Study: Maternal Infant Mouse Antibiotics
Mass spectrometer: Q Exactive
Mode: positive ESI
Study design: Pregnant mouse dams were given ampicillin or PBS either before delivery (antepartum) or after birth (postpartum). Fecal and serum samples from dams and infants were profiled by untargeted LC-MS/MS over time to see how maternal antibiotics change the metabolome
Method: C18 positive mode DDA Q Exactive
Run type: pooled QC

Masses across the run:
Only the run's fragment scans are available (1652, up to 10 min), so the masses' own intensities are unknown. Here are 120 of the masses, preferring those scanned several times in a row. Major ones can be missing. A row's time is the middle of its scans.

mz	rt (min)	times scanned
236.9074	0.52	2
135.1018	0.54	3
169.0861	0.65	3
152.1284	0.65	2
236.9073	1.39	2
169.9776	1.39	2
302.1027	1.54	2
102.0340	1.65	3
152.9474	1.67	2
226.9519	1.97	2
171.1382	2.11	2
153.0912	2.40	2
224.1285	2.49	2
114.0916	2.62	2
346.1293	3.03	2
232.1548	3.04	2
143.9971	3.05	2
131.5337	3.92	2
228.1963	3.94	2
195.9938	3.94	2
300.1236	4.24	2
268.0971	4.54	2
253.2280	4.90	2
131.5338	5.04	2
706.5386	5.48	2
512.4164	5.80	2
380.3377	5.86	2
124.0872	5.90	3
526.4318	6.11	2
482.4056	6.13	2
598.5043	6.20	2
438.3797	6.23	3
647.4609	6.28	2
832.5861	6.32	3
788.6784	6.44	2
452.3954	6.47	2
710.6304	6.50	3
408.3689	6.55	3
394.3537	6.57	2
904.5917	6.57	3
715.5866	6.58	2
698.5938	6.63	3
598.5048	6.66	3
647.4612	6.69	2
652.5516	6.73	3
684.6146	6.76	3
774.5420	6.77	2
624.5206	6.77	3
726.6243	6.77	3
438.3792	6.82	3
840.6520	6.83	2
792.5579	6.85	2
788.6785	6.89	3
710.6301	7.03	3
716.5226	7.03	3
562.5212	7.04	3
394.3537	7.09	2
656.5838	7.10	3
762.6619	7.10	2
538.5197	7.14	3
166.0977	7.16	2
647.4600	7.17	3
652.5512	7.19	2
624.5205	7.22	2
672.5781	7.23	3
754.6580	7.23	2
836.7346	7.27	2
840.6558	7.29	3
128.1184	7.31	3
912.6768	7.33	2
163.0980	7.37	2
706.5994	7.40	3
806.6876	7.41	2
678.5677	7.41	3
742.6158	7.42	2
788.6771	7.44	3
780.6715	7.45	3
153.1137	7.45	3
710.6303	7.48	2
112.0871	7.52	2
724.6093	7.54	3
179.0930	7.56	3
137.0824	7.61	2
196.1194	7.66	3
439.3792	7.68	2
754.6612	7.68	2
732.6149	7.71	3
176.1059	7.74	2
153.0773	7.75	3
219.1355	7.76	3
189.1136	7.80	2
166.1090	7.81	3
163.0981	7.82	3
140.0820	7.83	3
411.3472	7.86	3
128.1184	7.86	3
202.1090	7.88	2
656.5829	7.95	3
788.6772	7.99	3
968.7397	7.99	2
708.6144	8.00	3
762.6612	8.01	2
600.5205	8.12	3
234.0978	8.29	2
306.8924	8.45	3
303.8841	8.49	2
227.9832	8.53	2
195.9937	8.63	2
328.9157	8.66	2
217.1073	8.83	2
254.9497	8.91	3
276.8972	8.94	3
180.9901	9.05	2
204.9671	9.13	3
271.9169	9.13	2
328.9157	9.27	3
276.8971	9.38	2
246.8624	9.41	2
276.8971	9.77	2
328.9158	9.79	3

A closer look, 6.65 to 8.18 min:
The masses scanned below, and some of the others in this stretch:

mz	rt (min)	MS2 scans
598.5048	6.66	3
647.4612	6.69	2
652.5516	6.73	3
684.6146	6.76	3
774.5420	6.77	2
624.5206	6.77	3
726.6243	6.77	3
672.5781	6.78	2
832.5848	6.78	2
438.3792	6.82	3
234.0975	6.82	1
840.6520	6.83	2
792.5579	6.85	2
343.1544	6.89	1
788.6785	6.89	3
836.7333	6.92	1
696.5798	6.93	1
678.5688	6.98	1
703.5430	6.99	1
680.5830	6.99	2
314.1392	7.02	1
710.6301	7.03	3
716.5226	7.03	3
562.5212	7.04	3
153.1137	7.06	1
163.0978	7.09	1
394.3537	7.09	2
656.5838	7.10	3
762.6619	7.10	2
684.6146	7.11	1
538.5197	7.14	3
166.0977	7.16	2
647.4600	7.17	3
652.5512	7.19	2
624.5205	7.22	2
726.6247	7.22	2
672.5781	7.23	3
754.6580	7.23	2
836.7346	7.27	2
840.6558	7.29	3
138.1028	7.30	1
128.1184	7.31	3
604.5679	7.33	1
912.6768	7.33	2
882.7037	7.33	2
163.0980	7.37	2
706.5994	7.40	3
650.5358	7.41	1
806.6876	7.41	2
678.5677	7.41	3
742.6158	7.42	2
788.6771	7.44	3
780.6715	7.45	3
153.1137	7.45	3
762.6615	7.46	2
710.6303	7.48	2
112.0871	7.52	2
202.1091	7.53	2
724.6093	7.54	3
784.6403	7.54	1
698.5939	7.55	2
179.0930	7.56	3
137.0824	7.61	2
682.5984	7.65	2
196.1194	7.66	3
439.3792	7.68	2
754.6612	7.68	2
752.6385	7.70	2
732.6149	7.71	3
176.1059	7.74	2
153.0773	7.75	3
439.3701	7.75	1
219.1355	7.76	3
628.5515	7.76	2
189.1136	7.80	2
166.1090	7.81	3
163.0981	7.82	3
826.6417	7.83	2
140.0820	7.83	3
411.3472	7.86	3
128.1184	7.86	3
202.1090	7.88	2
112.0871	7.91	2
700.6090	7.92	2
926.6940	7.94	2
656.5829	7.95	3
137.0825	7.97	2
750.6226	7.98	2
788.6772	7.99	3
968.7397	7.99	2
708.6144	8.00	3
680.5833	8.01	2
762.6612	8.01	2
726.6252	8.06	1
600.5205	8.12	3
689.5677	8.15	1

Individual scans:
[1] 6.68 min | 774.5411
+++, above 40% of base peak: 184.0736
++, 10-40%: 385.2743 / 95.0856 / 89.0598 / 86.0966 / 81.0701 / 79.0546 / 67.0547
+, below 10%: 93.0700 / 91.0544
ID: Ion formula C45H77NO7P+; adduct and structure open. (p = 0.98). Class: Glycerophospholipids.
Peak assignments:
- m/z 385.2743 C25H37O3+
- m/z 184.0736 C5H15NO4P+
- m/z 95.0856 C7H11+
- m/z 93.0700 C7H9+
- m/z 91.0544 C7H7+
- m/z 86.0966 C5H12N+
- m/z 81.0701 C6H9+
- m/z 79.0546 C6H7+
- m/z 67.0547 C5H7+

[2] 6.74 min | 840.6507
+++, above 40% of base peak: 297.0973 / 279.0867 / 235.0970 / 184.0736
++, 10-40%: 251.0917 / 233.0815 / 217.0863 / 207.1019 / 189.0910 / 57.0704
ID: Fragments are those of a phosphatidylcholine. Mass fits PC 40:3, C48H90NO8P, as [M+H]+.
Peak assignments:
- m/z 251.0917 C13H15O5+
- m/z 235.0970 C13H15O4+
- m/z 233.0815 C13H13O4+
- m/z 217.0863 C13H13O3+
- m/z 207.1019 C12H15O3+
- m/z 189.0910 C12H13O2+
- m/z 184.0736 C5H15NO4P+
- m/z 57.0704 C4H9+

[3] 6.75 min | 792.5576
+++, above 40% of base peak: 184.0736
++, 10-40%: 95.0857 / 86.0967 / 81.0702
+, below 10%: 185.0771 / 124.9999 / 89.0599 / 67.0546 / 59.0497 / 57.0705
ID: Ion formula probably C45H79NO8P+. (p = 0.85).
Peak assignments:
- m/z 184.0736 C5H15NO4P+
- m/z 124.9999 C2H6O4P+
- m/z 95.0857 C7H11+
- m/z 86.0967 C5H12N+
- m/z 81.0702 C6H9+
- m/z 67.0546 C5H7+
- m/z 59.0497 C3H7O+
- m/z 57.0705 C4H9+

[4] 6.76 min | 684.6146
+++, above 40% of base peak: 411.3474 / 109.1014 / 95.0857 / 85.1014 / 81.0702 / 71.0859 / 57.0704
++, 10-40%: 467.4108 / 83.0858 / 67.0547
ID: [M+NH4]+ of TG 38:0, C41H78O6 (rule-based lipid annotation).
Peak assignments:
- m/z 467.4108 C29H55O4+
- m/z 411.3474 C25H47O4+
- m/z 109.1014 C8H13+
- m/z 95.0857 C7H11+
- m/z 85.1014 C6H13+
- m/z 83.0858 C6H11+
- m/z 81.0702 C6H9+
- m/z 71.0859 C5H11+
- m/z 67.0547 C5H7+
- m/z 57.0704 C4H9+

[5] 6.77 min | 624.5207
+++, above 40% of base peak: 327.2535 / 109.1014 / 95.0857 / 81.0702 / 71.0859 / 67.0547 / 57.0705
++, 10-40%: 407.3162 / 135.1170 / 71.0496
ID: [M+NH4]+ of TG 34:2, C37H66O6 (rule-based lipid annotation).
Peak assignments:
- m/z 407.3162 C25H43O4+
- m/z 327.2535 C19H35O4+
- m/z 135.1170 C10H15+
- m/z 109.1014 C8H13+
- m/z 95.0857 C7H11+
- m/z 81.0702 C6H9+
- m/z 71.0859 C5H11+
- m/z 71.0496 C4H7O+
- m/z 67.0547 C5H7+
- m/z 57.0705 C4H9+

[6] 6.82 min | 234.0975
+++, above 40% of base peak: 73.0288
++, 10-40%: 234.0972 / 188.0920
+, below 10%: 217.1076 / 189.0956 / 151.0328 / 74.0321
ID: Ion formula C9H16NO6+; adduct and structure open. (p = 0.99). Class: Carboxylic acids and derivatives.
Peak assignments:
- m/z 234.0972 precursor
- m/z 188.0920 C8H14NO4+ loss of CH2O2
- m/z 73.0288 C3H5O2+
Possible structures for C9H15NO6 [M+H]+ (probability):
- 2-[bis(2-formyloxyethyl)amino]ethyl formate, O=COCCN(CCOC=O)CCOC=O, p=42%
- 3-[bis(2-formyloxyethyl)amino]propanoic acid, O=COCCN(CCOC=O)CCC(=O)O, p=5%
- 3-[bis(2-carboxyethyl)amino]propanoic acid, O=C(O)CCN(CCC(=O)O)CCC(=O)O, p=4%
- not listed, p=49%

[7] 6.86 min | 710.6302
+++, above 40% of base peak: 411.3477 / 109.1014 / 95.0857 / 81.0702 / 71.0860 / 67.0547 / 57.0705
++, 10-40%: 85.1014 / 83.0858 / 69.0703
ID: Likely formula C43H80O6 ([M+NH4]+, ion C43H84NO6+). (p = 0.99). Class: Glycerolipids.
Peak assignments:
- m/z 411.3477 C25H47O4+
- m/z 109.1014 C8H13+
- m/z 95.0857 C7H11+
- m/z 85.1014 C6H13+
- m/z 83.0858 C6H11+
- m/z 81.0702 C6H9+
- m/z 71.0860 C5H11+
- m/z 69.0703 C5H9+
- m/z 67.0547 C5H7+
- m/z 57.0705 C4H9+

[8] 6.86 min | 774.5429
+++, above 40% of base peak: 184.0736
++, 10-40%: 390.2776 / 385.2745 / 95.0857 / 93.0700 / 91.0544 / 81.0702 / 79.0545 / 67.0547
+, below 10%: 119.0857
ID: Ion formula probably C45H77NO7P+. (p = 0.80). Class: Glycerophospholipids.
Peak assignments:
- m/z 390.2776 C20H41NO4P+
- m/z 385.2745 C25H37O3+
- m/z 184.0736 C5H15NO4P+
- m/z 119.0857 C9H11+
- m/z 95.0857 C7H11+
- m/z 93.0700 C7H9+
- m/z 91.0544 C7H7+
- m/z 81.0702 C6H9+
- m/z 79.0545 C6H7+
- m/z 67.0547 C5H7+

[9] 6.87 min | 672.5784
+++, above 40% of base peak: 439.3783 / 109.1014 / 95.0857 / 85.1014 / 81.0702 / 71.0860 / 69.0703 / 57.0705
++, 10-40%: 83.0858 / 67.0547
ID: Ion formula probably C39H78NO7+.
Peak assignments:
- m/z 439.3783 C27H51O4+
- m/z 109.1014 C8H13+
- m/z 95.0857 C7H11+
- m/z 85.1014 C6H13+
- m/z 83.0858 C6H11+
- m/z 81.0702 C6H9+
- m/z 71.0860 C5H11+
- m/z 69.0703 C5H9+
- m/z 67.0547 C5H7+
- m/z 57.0705 C4H9+

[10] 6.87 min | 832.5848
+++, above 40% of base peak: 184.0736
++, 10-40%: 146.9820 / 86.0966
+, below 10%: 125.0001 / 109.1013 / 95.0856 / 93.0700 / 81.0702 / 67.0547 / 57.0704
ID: Ion formula probably C46H84NNaO8P+. (p = 0.81). Class: Glycerophospholipids.
Peak assignments:
- m/z 146.9820 C2H5NaO4P+
- m/z 109.1013 C8H13+
- m/z 95.0856 C7H11+
- m/z 86.0966 C5H12N+
- m/z 81.0702 C6H9+
- m/z 67.0547 C5H7+

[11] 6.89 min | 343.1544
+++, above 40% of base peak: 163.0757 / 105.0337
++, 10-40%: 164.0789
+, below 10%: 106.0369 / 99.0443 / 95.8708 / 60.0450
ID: Tentatively Di(propylene glycol) dibenzoate, CC(COCC(C)OC(=O)c1ccccc1)OC(=O)c1ccccc1 (C20H22O5, [M+H]+). (p = 0.60). Class: Benzene and substituted derivatives.
Peak assignments:
- m/z 163.0757 C10H11O2+
- m/z 105.0337 C7H5O+
Possible structures for C20H22O5 [M+H]+ (probability):
- Di(propylene glycol) dibenzoate, CC(COCC(C)OC(=O)c1ccccc1)OC(=O)c1ccccc1, p=60%
- 2-(2-benzoyloxypropoxy)propyl benzoate, CC(COC(=O)c1ccccc1)OCC(C)OC(=O)c1ccccc1, p=11%
- 3-(3-benzoyloxypropoxy)propyl benzoate, O=C(OCCCOCCCOC(=O)c1ccccc1)c1ccccc1, p=10%
- 2-(1-benzoyloxypropan-2-yloxy)propyl benzoate, CC(COC(=O)c1ccccc1)OC(C)COC(=O)c1ccccc1, p=9%
- not listed, p=10%

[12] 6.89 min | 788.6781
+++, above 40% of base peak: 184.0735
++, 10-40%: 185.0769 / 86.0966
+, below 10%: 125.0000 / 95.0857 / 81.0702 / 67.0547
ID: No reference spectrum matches. No formula scored well. Small ions: 95.0857 C7H11+, 86.0966 C5H12N+, 81.0702 C6H9+, 67.0547 C5H7+.

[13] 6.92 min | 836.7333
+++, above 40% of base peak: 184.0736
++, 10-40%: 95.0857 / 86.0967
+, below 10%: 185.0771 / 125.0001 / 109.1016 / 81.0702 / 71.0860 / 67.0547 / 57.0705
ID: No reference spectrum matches. No formula scored well. Small ions: 95.0857 C7H11+, 86.0967 C5H12N+, 81.0702 C6H9+, 71.0860 C5H11+, 67.0547 C5H7+.

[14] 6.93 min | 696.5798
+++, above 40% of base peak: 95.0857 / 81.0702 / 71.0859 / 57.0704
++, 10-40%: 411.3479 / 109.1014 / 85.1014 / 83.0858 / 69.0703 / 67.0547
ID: Ion formula probably C41H78NO7+.
Peak assignments:
- m/z 411.3479 C25H47O4+
- m/z 109.1014 C8H13+
- m/z 95.0857 C7H11+
- m/z 85.1014 C6H13+
- m/z 83.0858 C6H11+
- m/z 81.0702 C6H9+
- m/z 71.0859 C5H11+
- m/z 69.0703 C5H9+
- m/z 67.0547 C5H7+
- m/z 57.0704 C4H9+

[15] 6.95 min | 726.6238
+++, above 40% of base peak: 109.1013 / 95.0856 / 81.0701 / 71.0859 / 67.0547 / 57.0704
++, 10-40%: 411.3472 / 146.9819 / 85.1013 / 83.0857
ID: Ion formula probably C43H84NO7+. Another ion of the same compound would help confirm this. (p = 0.64).
Peak assignments:
- m/z 411.3472 C25H47O4+
- m/z 109.1013 C8H13+
- m/z 95.0856 C7H11+
- m/z 85.1013 C6H13+
- m/z 83.0857 C6H11+
- m/z 81.0701 C6H9+
- m/z 71.0859 C5H11+
- m/z 67.0547 C5H7+
- m/z 57.0704 C4H9+

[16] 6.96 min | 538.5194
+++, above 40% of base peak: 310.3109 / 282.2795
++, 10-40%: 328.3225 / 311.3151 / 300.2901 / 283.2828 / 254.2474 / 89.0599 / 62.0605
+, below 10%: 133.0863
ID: Likely formula C34H67NO3 ([M+H]+, ion C34H68NO3+). (p = 0.93). Class: Fatty Acyls.
Peak assignments:
- m/z 328.3225 C20H42NO2+
- m/z 310.3109 C20H40NO+
- m/z 300.2901 C18H38NO2+
- m/z 282.2795 C18H36NO+
- m/z 254.2474 C16H32NO+
- m/z 62.0605 C2H8NO+
Possible structures for C34H67NO3 [M+H]+ (probability):
- 2-(hexadecanoylamino)ethyl hexadecanoate, CCCCCCCCCCCCCCCC(=O)NCCOC(=O)CCCCCCCCCCCCCCC, p=25%
- N-hexadecanoyl-N-(2-hydroxyethyl)hexadecanamide, CCCCCCCCCCCCCCCC(=O)N(CCO)C(=O)CCCCCCCCCCCCCCC, p=6%
- not listed, p=69%

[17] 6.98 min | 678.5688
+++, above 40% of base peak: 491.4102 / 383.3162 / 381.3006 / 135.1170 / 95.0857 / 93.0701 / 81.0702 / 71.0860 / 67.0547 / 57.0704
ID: [M+NH4]+ of TG 38:3, C41H72O6 (rule-based lipid annotation).
Peak assignments:
- m/z 491.4102 C31H55O4+
- m/z 383.3162 C23H43O4+
- m/z 381.3006 C23H41O4+
- m/z 135.1170 C10H15+
- m/z 95.0857 C7H11+
- m/z 93.0701 C7H9+
- m/z 81.0702 C6H9+
- m/z 71.0860 C5H11+
- m/z 67.0547 C5H7+
- m/z 57.0704 C4H9+

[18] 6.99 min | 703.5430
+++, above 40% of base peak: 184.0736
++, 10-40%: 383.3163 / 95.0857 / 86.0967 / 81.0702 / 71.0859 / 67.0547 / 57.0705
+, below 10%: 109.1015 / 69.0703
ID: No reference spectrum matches. No formula scored well. Small ions: 109.1015 C8H13+, 95.0857 C7H11+, 86.0967 C5H12N+, 81.0702 C6H9+, 71.0859 C5H11+, 69.0703 C5H9+, 67.0547 C5H7+.

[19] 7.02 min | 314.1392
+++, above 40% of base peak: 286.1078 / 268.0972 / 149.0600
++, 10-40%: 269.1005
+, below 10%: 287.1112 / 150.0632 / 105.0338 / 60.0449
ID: Ion formula C18H20NO4+; adduct and structure open. (p = 1.00). Class: Coumarins and derivatives.
Peak assignments:
- m/z 286.1078 C16H16NO4+ loss of C2H4
- m/z 268.0972 C16H14NO3+ loss of C2H6O
- m/z 149.0600 C9H9O2+
- m/z 105.0338 C7H5O+
- m/z 60.0449 C2H6NO+

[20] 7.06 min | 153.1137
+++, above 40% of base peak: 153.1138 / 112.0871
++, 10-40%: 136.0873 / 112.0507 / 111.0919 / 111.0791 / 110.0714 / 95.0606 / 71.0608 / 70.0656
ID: Ion formula C7H13N4+; adduct and structure open. (p = 0.98).
Peak assignments:
- m/z 153.1138 precursor
- m/z 136.0873 C7H10N3+ loss of NH3
- m/z 112.0871 C5H10N3+ loss of C2H3N
- m/z 111.0919 C6H11N2+ loss of CH2N2
- m/z 110.0714 C5H8N3+ loss of C2H5N
- m/z 95.0606 C5H7N2+ loss of C2H6N2
- m/z 71.0608 C3H7N2+ loss of C4H6N2
- m/z 70.0656 C4H8N+ loss of C3H5N3

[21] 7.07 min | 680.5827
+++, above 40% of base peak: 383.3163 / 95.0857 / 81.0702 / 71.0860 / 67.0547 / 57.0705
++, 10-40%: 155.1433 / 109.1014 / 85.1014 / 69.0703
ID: Level 3: TG 38:2 | C41H74O6 | [M+NH4]+.
Peak assignments:
- m/z 383.3163 C23H43O4+
- m/z 155.1433 C10H19O+
- m/z 109.1014 C8H13+
- m/z 95.0857 C7H11+
- m/z 85.1014 C6H13+
- m/z 81.0702 C6H9+
- m/z 71.0860 C5H11+
- m/z 69.0703 C5H9+
- m/z 67.0547 C5H7+
- m/z 57.0705 C4H9+

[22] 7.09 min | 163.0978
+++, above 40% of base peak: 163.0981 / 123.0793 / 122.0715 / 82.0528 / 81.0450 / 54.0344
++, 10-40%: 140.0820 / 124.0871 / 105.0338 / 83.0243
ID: Ion formula C8H11N4+; adduct and structure open. (p = 1.00).
Peak assignments:
- m/z 163.0981 precursor
- m/z 124.0871 C6H10N3+ loss of C2HN
- m/z 123.0793 C6H9N3+•
- m/z 122.0715 C6H8N3+ loss of C2H3N
- m/z 81.0450 C4H5N2+ loss of C4H6N2
- m/z 54.0344 C3H4N+

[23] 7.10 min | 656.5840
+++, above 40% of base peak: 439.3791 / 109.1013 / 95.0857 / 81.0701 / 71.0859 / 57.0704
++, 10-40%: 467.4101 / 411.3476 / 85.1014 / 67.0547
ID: triacylglycerol; TG 36:0; C39H74O6; [M+NH4]+.
Peak assignments:
- m/z 467.4101 C29H55O4+
- m/z 439.3791 C27H51O4+
- m/z 411.3476 C25H47O4+
- m/z 109.1013 C8H13+
- m/z 95.0857 C7H11+
- m/z 85.1014 C6H13+
- m/z 81.0701 C6H9+
- m/z 71.0859 C5H11+
- m/z 67.0547 C5H7+
- m/z 57.0704 C4H9+

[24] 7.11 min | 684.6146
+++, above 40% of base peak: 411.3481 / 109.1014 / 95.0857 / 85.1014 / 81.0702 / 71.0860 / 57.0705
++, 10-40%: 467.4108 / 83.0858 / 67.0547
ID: Level 3: TG 38:0 | C41H78O6 | [M+NH4]+.
Peak assignments:
- m/z 467.4108 C29H55O4+
- m/z 411.3481 C25H47O4+
- m/z 109.1014 C8H13+
- m/z 95.0857 C7H11+
- m/z 85.1014 C6H13+
- m/z 83.0858 C6H11+
- m/z 81.0702 C6H9+
- m/z 71.0860 C5H11+
- m/z 67.0547 C5H7+
- m/z 57.0705 C4H9+

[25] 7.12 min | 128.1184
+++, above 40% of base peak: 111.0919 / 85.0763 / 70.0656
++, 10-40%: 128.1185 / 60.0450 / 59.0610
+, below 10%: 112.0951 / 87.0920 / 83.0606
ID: Ion formula C6H14N3+; adduct and structure open. (p = 1.00).
Peak assignments:
- m/z 128.1185 precursor
- m/z 111.0919 C6H11N2+ loss of NH3
- m/z 85.0763 C4H9N2+ loss of C2H5N
- m/z 83.0606 C4H7N2+ loss of C2H7N
- m/z 70.0656 C4H8N+ loss of C2H6N2
- m/z 59.0610 C2H7N2+ loss of C4H7N
Possible structures for C6H13N3 [M+H]+ (probability):
- 2-(2-methyl-4,5-dihydroimidazol-1-yl)ethanamine, CC1=NCCN1CCN, p=10%
- not listed, p=90%

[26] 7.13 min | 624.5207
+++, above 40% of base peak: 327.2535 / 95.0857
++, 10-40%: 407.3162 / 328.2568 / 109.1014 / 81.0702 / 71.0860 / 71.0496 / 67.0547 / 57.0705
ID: triacylglycerol; TG 34:2; C37H66O6; [M+NH4]+.
Peak assignments:
- m/z 407.3162 C25H43O4+
- m/z 327.2535 C19H35O4+
- m/z 109.1014 C8H13+
- m/z 95.0857 C7H11+
- m/z 81.0702 C6H9+
- m/z 71.0860 C5H11+
- m/z 71.0496 C4H7O+
- m/z 67.0547 C5H7+
- m/z 57.0705 C4H9+

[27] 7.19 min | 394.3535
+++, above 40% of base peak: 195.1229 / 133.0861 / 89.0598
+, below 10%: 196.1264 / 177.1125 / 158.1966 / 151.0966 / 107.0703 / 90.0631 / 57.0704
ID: Likely formula C21H44O5 ([M+NH4]+, ion C21H48NO5+). (p = 0.98). Class: Organooxygen compounds.
Peak assignments:
- m/z 195.1229 C8H19O5+
- m/z 151.0966 C6H15O4+
- m/z 107.0703 C4H11O3+
- m/z 57.0704 C4H9+
Possible structures for C21H44O5 [M+NH4]+ (probability):
- 2-[2-[2-(2-tridecoxyethoxy)ethoxy]ethoxy]ethanol, CCCCCCCCCCCCCOCCOCCOCCOCCO, p=13%
- 2-[2-[2-(2-tridecan-7-yloxyethoxy)ethoxy]ethoxy]ethanol, CCCCCCC(CCCCCC)OCCOCCOCCOCCO, p=6%
- CCCCCCCCCCCC(C)OCCOCCOCCOCCO (in silico), p=4%
- not listed, p=77%

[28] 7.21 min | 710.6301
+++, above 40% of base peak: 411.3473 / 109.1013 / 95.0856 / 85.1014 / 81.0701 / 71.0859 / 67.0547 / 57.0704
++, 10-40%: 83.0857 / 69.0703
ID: Lipid: TG 40:1 (C43H80O6, [M+NH4]+).
Peak assignments:
- m/z 411.3473 C25H47O4+
- m/z 109.1013 C8H13+
- m/z 95.0856 C7H11+
- m/z 85.1014 C6H13+
- m/z 83.0857 C6H11+
- m/z 81.0701 C6H9+
- m/z 71.0859 C5H11+
- m/z 69.0703 C5H9+
- m/z 67.0547 C5H7+
- m/z 57.0704 C4H9+

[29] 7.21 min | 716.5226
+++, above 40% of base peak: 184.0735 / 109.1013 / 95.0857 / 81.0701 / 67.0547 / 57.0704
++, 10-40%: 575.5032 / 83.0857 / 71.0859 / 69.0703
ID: Ion formula C39H75NO8P+; adduct and structure open. (p = 1.00). Class: Glycerophospholipids.
Peak assignments:
- m/z 575.5032 C37H67O4+
- m/z 184.0735 C5H15NO4P+
- m/z 109.1013 C8H13+
- m/z 95.0857 C7H11+
- m/z 83.0857 C6H11+
- m/z 81.0701 C6H9+
- m/z 71.0859 C5H11+
- m/z 69.0703 C5H9+
- m/z 67.0547 C5H7+
- m/z 57.0704 C4H9+

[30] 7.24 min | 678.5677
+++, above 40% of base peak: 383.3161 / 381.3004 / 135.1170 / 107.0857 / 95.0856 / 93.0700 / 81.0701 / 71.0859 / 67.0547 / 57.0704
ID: Lipid: TG 38:3 (C41H72O6, [M+NH4]+).
Peak assignments:
- m/z 383.3161 C23H43O4+
- m/z 381.3004 C23H41O4+
- m/z 135.1170 C10H15+
- m/z 107.0857 C8H11+
- m/z 95.0856 C7H11+
- m/z 93.0700 C7H9+
- m/z 81.0701 C6H9+
- m/z 71.0859 C5H11+
- m/z 67.0547 C5H7+
- m/z 57.0704 C4H9+

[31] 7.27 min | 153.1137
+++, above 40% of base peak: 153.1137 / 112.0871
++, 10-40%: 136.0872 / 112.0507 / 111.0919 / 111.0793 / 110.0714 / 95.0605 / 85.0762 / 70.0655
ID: Ion formula C7H13N4+; adduct and structure open. (p = 0.99).
Peak assignments:
- m/z 153.1137 precursor
- m/z 136.0872 C7H10N3+ loss of NH3
- m/z 112.0871 C5H10N3+ loss of C2H3N
- m/z 111.0919 C6H11N2+ loss of CH2N2
- m/z 110.0714 C5H8N3+ loss of C2H5N
- m/z 95.0605 C5H7N2+ loss of C2H6N2
- m/z 85.0762 C4H9N2+ loss of C3H4N2
- m/z 70.0655 C4H8N+ loss of C3H5N3

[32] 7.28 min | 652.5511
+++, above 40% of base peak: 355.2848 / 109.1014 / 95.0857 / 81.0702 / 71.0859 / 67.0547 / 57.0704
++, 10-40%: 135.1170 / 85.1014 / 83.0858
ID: Likely formula C39H70O6 ([M+NH4]+, ion C39H74NO6+). (p = 0.94). Class: Glycerolipids.
Peak assignments:
- m/z 355.2848 C21H39O4+
- m/z 135.1170 C10H15+
- m/z 109.1014 C8H13+
- m/z 95.0857 C7H11+
- m/z 85.1014 C6H13+
- m/z 83.0858 C6H11+
- m/z 81.0702 C6H9+
- m/z 71.0859 C5H11+
- m/z 67.0547 C5H7+
- m/z 57.0704 C4H9+

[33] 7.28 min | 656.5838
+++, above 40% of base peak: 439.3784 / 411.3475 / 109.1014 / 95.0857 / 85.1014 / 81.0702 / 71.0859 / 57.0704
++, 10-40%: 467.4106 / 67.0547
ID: Level 3: TG 36:0 | C39H74O6 | [M+NH4]+.
Peak assignments:
- m/z 467.4106 C29H55O4+
- m/z 439.3784 C27H51O4+
- m/z 411.3475 C25H47O4+
- m/z 109.1014 C8H13+
- m/z 95.0857 C7H11+
- m/z 85.1014 C6H13+
- m/z 81.0702 C6H9+
- m/z 71.0859 C5H11+
- m/z 67.0547 C5H7+
- m/z 57.0704 C4H9+

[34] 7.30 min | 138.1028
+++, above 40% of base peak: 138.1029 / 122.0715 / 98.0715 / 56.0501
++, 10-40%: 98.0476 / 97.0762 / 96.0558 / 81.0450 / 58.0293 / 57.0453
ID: Likely formula C7H11N3 ([M+H]+, ion C7H12N3+). (p = 0.81).
Peak assignments:
- m/z 138.1029 precursor
- m/z 122.0715 C6H8N3+ loss of CH4
- m/z 98.0715 C4H8N3+ loss of C3H4
- m/z 97.0762 C5H9N2+ loss of C2H3N
- m/z 96.0558 C4H6N3+ loss of C3H6
- m/z 81.0450 C4H5N2+ loss of C3H7N
- m/z 57.0453 C2H5N2+ loss of C5H7N
- m/z 56.0501 C3H6N+ loss of C4H6N2

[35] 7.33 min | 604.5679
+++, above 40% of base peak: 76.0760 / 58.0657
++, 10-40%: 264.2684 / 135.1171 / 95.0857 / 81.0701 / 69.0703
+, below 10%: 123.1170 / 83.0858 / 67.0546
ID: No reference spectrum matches. Ranked ion formulas (unconfirmed): C39H74NO3+, score 0.79. The first would be C39H73NO3 as [M+H]+. Under C39H74NO3+: fragment formulas: 264.2684 C18H34N+, 135.1171 C10H15+, 123.1170 C9H15+, 95.0857 C7H11+, 83.0858 C6H11+, 81.0701 C6H9+, 76.0760 C3H10NO+, 69.0703 C5H9+, 67.0546 C5H7+, 58.0657 C3H8N+.

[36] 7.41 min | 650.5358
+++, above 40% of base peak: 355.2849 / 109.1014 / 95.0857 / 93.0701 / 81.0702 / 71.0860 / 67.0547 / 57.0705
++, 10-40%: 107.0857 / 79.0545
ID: Likely formula C39H68O6 ([M+NH4]+, ion C39H72NO6+). (p = 0.95).
Peak assignments:
- m/z 355.2849 C21H39O4+
- m/z 109.1014 C8H13+
- m/z 107.0857 C8H11+
- m/z 95.0857 C7H11+
- m/z 93.0701 C7H9+
- m/z 81.0702 C6H9+
- m/z 79.0545 C6H7+
- m/z 71.0860 C5H11+
- m/z 67.0547 C5H7+
- m/z 57.0705 C4H9+

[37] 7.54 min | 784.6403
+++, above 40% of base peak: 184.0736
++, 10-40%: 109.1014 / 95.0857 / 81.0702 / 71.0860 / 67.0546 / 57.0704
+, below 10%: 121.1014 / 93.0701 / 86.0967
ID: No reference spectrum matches. No formula scored well. Small ions: 121.1014 C9H13+, 109.1014 C8H13+, 95.0857 C7H11+, 93.0701 C7H9+, 86.0967 C5H12N+, 81.0702 C6H9+, 71.0860 C5H11+, 67.0546 C5H7+, 57.0704 C4H9+.

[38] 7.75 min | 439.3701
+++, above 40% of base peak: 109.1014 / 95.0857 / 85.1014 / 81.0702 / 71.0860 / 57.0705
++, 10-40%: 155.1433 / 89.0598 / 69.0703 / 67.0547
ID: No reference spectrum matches. No formula scored well. Small ions: 155.1433 C10H19O+, 109.1014 C8H13+, 95.0857 C7H11+, 89.0598 C4H9O2+, 85.1014 C6H13+, 81.0702 C6H9+, 71.0860 C5H11+, 69.0703 C5H9+, 67.0547 C5H7+. Commonly read as 89.0598 (polyethylene glycol unit), though other structures fit.

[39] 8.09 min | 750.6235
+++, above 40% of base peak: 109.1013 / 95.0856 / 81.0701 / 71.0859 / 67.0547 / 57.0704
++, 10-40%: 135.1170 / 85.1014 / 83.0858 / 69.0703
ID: Ion formula probably C45H84NO7+. Another ion of the same compound would help confirm this. (p = 0.57).
Peak assignments:
- m/z 135.1170 C10H15+
- m/z 109.1013 C8H13+
- m/z 95.0856 C7H11+
- m/z 85.1014 C6H13+
- m/z 83.0858 C6H11+
- m/z 81.0701 C6H9+
- m/z 71.0859 C5H11+
- m/z 69.0703 C5H9+
- m/z 67.0547 C5H7+
- m/z 57.0704 C4H9+

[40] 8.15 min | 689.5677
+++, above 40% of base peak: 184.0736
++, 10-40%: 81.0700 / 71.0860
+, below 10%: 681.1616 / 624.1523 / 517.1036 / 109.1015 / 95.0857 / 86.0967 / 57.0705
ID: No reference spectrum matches. No formula scored well. Small ions: 109.1015 C8H13+, 95.0857 C7H11+, 86.0967 C5H12N+, 81.0700 C6H9+, 71.0860 C5H11+.

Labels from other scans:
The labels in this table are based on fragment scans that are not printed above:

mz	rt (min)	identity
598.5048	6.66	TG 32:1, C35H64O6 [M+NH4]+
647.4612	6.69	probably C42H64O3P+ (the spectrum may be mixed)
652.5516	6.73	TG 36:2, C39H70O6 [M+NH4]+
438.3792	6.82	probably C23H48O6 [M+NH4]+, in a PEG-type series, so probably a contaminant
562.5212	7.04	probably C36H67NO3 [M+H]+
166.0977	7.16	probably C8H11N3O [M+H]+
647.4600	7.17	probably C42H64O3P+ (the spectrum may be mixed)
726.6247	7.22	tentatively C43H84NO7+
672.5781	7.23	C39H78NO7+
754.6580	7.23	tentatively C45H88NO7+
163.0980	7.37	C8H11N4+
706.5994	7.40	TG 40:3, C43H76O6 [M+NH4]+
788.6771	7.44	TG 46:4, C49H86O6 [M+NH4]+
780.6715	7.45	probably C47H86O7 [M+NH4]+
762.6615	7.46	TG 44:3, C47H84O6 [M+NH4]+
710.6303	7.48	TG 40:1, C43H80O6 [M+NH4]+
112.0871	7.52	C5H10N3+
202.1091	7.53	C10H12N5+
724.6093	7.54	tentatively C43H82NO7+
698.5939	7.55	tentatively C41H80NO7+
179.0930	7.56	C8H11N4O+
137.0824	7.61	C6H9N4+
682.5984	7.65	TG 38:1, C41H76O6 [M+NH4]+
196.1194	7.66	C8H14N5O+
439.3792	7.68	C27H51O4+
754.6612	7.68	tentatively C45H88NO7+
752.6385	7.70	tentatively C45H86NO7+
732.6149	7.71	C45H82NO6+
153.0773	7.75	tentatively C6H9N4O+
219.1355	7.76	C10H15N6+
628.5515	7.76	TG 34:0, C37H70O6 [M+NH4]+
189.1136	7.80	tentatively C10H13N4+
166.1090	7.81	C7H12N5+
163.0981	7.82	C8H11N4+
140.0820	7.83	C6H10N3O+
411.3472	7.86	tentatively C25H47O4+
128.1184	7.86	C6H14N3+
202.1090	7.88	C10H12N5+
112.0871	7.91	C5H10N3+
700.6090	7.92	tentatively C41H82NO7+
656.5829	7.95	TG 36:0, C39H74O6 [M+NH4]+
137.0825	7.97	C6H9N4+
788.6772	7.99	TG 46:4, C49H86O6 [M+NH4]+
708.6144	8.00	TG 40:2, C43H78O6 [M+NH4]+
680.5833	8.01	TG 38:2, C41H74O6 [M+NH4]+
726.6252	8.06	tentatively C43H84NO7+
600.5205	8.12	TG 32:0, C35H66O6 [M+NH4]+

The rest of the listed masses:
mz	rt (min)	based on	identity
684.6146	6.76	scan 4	TG 38:0, C41H78O6 [M+NH4]+
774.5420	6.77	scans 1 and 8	C45H77NO7P+
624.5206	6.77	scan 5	TG 34:2, C37H66O6 [M+NH4]+
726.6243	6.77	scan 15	tentatively C43H84NO7+
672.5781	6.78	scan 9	tentatively C39H78NO7+
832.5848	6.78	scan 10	tentatively C46H84NNaO8P+
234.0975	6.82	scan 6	C9H16NO6+
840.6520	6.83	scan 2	PC 40:3, C48H90NO8P [M+H]+
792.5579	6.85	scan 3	tentatively C45H79NO8P+
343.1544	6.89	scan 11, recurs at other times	tentatively Di(propylene glycol) dibenzoate, C20H22O5 [M+H]+, usually a lab contaminant (perhaps background, or a peak's tail)
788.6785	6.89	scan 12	unassigned
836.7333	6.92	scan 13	unassigned
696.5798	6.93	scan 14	tentatively C41H78NO7+
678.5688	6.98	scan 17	TG 38:3, C41H72O6 [M+NH4]+
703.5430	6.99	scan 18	unassigned
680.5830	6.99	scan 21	TG 38:2, C41H74O6 [M+NH4]+
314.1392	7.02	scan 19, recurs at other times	C18H20NO4+ (perhaps background, or a peak's tail)
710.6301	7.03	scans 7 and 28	TG 40:1, C43H80O6 [M+NH4]+
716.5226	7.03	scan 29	C39H75NO8P+
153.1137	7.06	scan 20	C7H13N4+
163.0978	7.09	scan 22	C8H11N4+
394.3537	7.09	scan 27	probably C21H44O5 [M+NH4]+, in a PEG-type series, so probably a contaminant
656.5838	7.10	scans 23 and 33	TG 36:0, C39H74O6 [M+NH4]+
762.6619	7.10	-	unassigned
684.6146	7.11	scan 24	TG 38:0, C41H78O6 [M+NH4]+
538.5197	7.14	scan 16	probably C34H67NO3 [M+H]+
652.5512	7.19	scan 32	probably C39H70O6 [M+NH4]+
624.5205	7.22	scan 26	TG 34:2, C37H66O6 [M+NH4]+
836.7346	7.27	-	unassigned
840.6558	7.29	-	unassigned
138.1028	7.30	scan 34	probably C7H11N3 [M+H]+
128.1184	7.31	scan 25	C6H14N3+
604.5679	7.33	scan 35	unassigned
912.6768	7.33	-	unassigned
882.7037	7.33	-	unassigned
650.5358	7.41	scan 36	probably C39H68O6 [M+NH4]+
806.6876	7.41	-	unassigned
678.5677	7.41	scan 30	TG 38:3, C41H72O6 [M+NH4]+
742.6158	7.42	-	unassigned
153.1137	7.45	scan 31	C7H13N4+
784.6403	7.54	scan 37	unassigned
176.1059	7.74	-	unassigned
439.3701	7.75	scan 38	unassigned
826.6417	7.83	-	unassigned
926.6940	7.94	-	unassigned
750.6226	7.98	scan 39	tentatively C45H84NO7+
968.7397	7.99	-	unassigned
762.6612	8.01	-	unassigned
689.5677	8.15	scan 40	unassigned